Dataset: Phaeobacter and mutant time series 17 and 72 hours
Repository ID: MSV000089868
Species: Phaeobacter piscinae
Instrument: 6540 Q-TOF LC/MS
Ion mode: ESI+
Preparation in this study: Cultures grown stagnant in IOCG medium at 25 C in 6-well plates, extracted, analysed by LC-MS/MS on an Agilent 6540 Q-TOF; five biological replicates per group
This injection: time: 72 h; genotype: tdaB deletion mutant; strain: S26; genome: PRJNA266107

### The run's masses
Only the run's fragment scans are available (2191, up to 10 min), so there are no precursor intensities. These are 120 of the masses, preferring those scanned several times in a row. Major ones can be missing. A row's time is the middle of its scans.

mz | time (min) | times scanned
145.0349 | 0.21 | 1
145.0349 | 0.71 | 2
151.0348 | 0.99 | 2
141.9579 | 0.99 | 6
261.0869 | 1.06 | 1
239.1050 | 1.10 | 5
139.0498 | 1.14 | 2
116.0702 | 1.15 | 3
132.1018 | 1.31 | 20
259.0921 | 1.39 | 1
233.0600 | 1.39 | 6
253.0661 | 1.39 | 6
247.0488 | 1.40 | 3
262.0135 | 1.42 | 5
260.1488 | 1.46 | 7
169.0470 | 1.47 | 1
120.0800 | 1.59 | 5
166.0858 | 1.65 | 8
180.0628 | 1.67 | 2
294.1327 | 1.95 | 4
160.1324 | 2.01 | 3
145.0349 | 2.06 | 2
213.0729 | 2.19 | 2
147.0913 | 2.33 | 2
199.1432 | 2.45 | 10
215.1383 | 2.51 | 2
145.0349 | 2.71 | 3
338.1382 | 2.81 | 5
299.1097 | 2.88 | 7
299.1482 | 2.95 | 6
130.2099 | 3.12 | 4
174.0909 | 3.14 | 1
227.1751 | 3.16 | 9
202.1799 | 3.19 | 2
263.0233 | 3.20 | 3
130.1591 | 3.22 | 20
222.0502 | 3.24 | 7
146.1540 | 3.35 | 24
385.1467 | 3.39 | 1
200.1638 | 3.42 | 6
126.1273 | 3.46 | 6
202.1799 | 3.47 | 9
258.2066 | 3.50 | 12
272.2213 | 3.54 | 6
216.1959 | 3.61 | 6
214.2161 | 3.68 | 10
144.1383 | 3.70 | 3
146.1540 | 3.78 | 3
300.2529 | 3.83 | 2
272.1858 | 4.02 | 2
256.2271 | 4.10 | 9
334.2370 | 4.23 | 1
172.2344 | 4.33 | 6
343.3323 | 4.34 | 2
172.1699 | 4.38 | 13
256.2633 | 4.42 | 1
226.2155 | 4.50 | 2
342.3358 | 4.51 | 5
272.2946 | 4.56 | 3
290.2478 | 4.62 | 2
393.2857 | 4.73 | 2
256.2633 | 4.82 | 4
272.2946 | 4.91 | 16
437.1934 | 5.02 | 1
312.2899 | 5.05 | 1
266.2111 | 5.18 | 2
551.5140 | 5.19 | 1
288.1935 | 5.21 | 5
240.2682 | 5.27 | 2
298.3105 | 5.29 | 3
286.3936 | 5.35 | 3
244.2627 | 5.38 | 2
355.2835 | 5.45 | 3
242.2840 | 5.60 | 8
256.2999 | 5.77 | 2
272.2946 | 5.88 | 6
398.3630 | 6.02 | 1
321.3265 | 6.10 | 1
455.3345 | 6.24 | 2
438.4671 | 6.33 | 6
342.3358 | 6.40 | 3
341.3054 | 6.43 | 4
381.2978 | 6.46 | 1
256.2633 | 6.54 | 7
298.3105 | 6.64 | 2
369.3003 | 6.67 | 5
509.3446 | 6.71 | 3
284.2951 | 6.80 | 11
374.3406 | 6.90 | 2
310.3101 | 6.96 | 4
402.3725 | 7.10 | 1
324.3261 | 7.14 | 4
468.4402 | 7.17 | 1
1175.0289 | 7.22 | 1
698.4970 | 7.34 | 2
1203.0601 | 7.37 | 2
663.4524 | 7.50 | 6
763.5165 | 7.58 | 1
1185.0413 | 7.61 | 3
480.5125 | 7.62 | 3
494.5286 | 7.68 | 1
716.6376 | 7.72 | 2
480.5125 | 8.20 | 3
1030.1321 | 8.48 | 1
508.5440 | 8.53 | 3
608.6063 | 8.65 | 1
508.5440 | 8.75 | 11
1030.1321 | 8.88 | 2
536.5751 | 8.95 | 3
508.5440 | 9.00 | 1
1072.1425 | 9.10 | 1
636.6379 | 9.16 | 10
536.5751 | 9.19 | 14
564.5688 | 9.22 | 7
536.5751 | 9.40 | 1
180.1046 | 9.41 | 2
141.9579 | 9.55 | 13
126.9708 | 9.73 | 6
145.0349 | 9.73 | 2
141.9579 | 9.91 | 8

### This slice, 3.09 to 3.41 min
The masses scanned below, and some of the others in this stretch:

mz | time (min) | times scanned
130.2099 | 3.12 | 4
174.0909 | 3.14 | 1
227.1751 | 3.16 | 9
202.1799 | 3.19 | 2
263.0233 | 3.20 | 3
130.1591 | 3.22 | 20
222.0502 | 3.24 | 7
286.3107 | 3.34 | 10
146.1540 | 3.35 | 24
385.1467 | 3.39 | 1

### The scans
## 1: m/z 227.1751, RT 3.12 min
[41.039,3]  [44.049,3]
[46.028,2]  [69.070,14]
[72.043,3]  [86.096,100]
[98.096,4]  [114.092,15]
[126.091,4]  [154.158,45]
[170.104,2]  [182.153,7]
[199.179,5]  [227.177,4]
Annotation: The ion is C12H23N2O2+. Estimated probability 1.00.
Peak assignments: 69.070 C5H9+ | 86.096 C5H12N+ | 98.096 C6H12N+ | 114.092 C6H12NO+ | 154.158 C10H20N+ | 182.153 C11H20NO+ | 199.179 C11H23N2O+ | 227.177 precursor

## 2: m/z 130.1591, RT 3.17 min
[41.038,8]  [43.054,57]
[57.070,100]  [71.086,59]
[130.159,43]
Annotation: The ion is C8H20N+. Estimated probability 1.00.
Peak assignments: 41.038 C3H5+ | 43.054 C3H7+ | 57.070 C4H9+ | 71.086 C5H11+ | 130.159 precursor

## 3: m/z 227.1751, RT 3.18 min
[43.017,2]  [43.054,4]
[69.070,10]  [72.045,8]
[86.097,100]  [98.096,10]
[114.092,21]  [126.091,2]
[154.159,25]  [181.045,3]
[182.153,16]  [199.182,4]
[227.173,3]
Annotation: The ion is C12H23N2O2+. Estimated probability 1.00.
Peak assignments: 43.054 C3H7+ | 69.070 C5H9+ | 72.045 C3H6NO+ | 86.097 C5H12N+ | 98.096 C6H12N+ | 114.092 C6H12NO+ | 154.159 C10H20N+ | 182.153 C11H20NO+ | 227.173 precursor

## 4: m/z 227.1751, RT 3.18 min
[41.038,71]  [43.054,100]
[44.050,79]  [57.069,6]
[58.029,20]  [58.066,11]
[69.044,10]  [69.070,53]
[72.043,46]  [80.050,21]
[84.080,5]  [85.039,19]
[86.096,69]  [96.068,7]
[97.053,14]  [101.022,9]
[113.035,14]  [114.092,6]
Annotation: Likely formula C12H22N2O2 ([M+H]+, ion C12H23N2O2+). Estimated probability 0.97. Class: Carboxylic acids and derivatives.
Peak assignments: 41.038 C3H5+ | 43.054 C3H7+ | 44.050 C2H6N+ | 57.069 C4H9+ | 58.029 C2H4NO+ | 58.066 C3H8N+ | 69.044 C3H5N2+ | 69.070 C5H9+ | 72.043 C3H6NO+ | 80.050 C5H6N+ | 84.080 C5H10N+ | 85.039 C3H5N2O+ | 86.096 C5H12N+ | 113.035 C4H5N2O2+ | 114.092 C6H12NO+
Candidates for C12H22N2O2 [M+H]+, with the chance of each: Cyclo(L-leucyl-leucyl), CC(C)CC1NC(=O)C(CC(C)C)NC1=O 0.15 | Cyclo-(Leu-Ile), CCC(C)C1N=C(O)C(CC(C)C)N=C1O 0.10 | something else 0.75

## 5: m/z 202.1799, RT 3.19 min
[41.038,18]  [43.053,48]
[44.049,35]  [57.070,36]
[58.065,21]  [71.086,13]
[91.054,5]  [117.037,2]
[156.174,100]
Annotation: Likely formula C11H23NO2 ([M+H]+, ion C11H24NO2+). Estimated probability 0.89.
Peak assignments: 41.038 C3H5+ | 43.053 C3H7+ | 44.049 C2H6N+ | 57.070 C4H9+ | 58.065 C3H8N+ | 71.086 C5H11+ | 91.054 C7H7+ | 156.174 C10H22N+
Candidates for C11H23NO2 [M+H]+, with the chance of each: CCCCCC(CC)NC(C)C(=O)O 0.50 | 2-(octylamino)propanoic acid, CCCCCCCCNC(C)C(=O)O 0.08 | 2-(octan-2-ylamino)propanoic acid, CCCCCCC(C)NC(C)C(=O)O 0.06 | something else 0.36

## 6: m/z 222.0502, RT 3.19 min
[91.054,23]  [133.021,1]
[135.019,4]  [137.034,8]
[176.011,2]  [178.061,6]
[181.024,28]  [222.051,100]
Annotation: Tentative composition C9H8N3O4+. Estimated probability 0.78.
Peak assignments: 91.054 C7H7+ | 137.034 C6H5N2O2+ | 178.061 C8H8N3O2+ | 181.024 C7H5N2O4+ | 222.051 precursor

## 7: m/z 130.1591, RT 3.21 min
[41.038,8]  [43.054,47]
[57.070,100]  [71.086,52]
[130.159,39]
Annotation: The ion is C8H20N+. Estimated probability 1.00.
Peak assignments: 41.038 C3H5+ | 43.054 C3H7+ | 57.070 C4H9+ | 71.086 C5H11+ | 130.159 precursor

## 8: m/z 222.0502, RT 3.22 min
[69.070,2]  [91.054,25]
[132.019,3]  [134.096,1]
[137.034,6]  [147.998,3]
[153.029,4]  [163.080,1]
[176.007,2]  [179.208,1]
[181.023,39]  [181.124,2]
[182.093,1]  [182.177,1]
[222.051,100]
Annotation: Tentative composition C9H8N3O4+. Estimated probability 0.78.
Peak assignments: 91.054 C7H7+ | 137.034 C6H5N2O2+ | 153.029 C6H5N2O3+ | 181.023 C7H5N2O4+ | 222.051 precursor

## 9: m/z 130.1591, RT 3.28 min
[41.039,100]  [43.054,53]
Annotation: The ion is C8H20N+. Estimated probability 1.00.
Peak assignments: 41.039 C3H5+ | 43.054 C3H7+

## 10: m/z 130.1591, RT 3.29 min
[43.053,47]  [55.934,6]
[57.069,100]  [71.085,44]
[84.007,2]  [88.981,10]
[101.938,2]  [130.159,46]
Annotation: The ion is C8H20N+. Estimated probability 1.00. Class: Organonitrogen compounds.
Peak assignments: 43.053 C3H7+ | 57.069 C4H9+ | 71.085 C5H11+ | 130.159 precursor

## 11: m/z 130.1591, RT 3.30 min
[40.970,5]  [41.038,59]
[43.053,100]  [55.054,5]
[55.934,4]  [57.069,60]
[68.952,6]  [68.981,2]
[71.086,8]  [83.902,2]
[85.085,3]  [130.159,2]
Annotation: The ion is C8H20N+. Estimated probability 1.00. Class: Organonitrogen compounds.
Peak assignments: 41.038 C3H5+ | 43.053 C3H7+ | 55.054 C4H7+ | 57.069 C4H9+ | 71.086 C5H11+ | 130.159 precursor

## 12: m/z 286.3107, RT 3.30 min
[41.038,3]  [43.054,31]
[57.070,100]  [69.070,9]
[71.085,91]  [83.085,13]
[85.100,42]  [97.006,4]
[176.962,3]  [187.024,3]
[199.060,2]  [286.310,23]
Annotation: The ion is C18H40NO+. Estimated probability 1.00.
Peak assignments: 43.054 C3H7+ | 57.070 C4H9+ | 69.070 C5H9+ | 71.085 C5H11+ | 83.085 C6H11+ | 85.100 C6H13+ | 286.310 precursor

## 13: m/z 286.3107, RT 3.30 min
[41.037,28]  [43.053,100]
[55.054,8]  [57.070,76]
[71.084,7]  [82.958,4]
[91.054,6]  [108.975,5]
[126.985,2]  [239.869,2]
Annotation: The ion is C18H40NO+. Estimated probability 0.93.
Peak assignments: 41.037 C3H5+ | 43.053 C3H7+ | 55.054 C4H7+ | 57.070 C4H9+ | 71.084 C5H11+

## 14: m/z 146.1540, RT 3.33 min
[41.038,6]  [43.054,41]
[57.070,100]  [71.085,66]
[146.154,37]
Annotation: The ion is C8H20NO+. Estimated probability 1.00.
Peak assignments: 41.038 C3H5+ | 43.054 C3H7+ | 57.070 C4H9+ | 71.085 C5H11+ | 146.154 precursor

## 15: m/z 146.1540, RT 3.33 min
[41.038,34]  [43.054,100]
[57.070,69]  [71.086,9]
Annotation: The ion is C8H20NO+. Estimated probability 1.00. Class: Organonitrogen compounds.
Peak assignments: 41.038 C3H5+ | 43.054 C3H7+ | 57.070 C4H9+ | 71.086 C5H11+

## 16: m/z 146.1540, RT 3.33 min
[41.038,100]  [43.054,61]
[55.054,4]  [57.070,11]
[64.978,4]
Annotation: The ion is C8H20NO+. Estimated probability 1.00.
Peak assignments: 41.038 C3H5+ | 43.054 C3H7+ | 57.070 C4H9+

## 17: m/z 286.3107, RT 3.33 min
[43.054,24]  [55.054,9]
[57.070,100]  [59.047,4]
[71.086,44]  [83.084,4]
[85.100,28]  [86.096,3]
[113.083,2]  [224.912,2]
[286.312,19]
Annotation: The ion is C18H40NO+. Estimated probability 1.00.
Peak assignments: 43.054 C3H7+ | 55.054 C4H7+ | 57.070 C4H9+ | 71.086 C5H11+ | 85.100 C6H13+ | 286.312 precursor

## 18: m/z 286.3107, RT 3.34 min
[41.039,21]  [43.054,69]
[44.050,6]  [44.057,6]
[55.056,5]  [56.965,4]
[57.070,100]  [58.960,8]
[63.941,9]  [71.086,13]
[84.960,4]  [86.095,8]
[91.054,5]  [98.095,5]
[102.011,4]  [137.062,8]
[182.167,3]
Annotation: The ion is C18H40NO+. Estimated probability 0.93.
Peak assignments: 41.039 C3H5+ | 43.054 C3H7+ | 44.050 C2H6N+ | 57.070 C4H9+ | 71.086 C5H11+ | 86.095 C5H12N+

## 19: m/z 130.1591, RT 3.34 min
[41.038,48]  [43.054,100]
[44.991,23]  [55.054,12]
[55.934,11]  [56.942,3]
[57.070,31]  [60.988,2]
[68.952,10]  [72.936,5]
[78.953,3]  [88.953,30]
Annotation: The ion is C8H20N+. Estimated probability 1.00.
Peak assignments: 41.038 C3H5+ | 43.054 C3H7+ | 55.054 C4H7+ | 57.070 C4H9+

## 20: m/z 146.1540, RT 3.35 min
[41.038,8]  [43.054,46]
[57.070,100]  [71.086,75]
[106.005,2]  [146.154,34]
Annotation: The ion is C8H20NO+. Estimated probability 1.00.
Peak assignments: 41.038 C3H5+ | 43.054 C3H7+ | 57.070 C4H9+ | 71.086 C5H11+ | 146.154 precursor

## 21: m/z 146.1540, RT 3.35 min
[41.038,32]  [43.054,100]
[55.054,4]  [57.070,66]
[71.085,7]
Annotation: The ion is C8H20NO+. Estimated probability 1.00. Class: Organonitrogen compounds.
Peak assignments: 41.038 C3H5+ | 43.054 C3H7+ | 57.070 C4H9+ | 71.085 C5H11+

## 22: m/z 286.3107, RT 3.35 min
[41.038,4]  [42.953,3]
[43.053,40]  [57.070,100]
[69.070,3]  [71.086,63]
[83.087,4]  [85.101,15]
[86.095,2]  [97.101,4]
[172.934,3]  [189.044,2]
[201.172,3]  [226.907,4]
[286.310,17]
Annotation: The ion is C18H40NO+. Estimated probability 1.00.
Peak assignments: 43.053 C3H7+ | 57.070 C4H9+ | 71.086 C5H11+ | 85.101 C6H13+ | 286.310 precursor

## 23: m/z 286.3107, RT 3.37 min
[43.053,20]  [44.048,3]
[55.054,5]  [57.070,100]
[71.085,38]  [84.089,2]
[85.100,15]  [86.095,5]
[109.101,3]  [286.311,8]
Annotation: The ion is C18H40NO+. Estimated probability 1.00.
Peak assignments: 43.053 C3H7+ | 55.054 C4H7+ | 57.070 C4H9+ | 71.085 C5H11+ | 85.100 C6H13+ | 86.095 C5H12N+ | 286.311 precursor

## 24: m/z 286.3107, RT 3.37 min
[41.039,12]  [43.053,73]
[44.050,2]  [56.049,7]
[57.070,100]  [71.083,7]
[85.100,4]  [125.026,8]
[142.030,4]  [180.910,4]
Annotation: The ion is C18H40NO+. Estimated probability 0.93.
Peak assignments: 41.039 C3H5+ | 43.053 C3H7+ | 56.049 C3H6N+ | 57.070 C4H9+ | 85.100 C6H13+

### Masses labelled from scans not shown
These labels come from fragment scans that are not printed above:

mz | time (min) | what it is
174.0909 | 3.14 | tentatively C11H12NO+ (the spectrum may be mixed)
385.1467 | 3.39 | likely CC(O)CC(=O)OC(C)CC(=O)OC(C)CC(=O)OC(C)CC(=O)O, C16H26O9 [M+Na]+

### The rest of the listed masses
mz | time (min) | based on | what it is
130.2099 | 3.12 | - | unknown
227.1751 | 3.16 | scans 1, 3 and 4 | probably C12H22N2O2 [M+H]+
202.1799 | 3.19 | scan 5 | probably C11H23NO2 [M+H]+
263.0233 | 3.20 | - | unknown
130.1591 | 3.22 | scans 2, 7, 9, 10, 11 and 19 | C8H20N+
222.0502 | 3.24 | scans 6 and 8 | tentatively C9H8N3O4+
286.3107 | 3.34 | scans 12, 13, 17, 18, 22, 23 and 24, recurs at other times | C18H40NO+ (perhaps background, or a peak's tail)
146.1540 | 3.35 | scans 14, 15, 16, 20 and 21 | C8H20NO+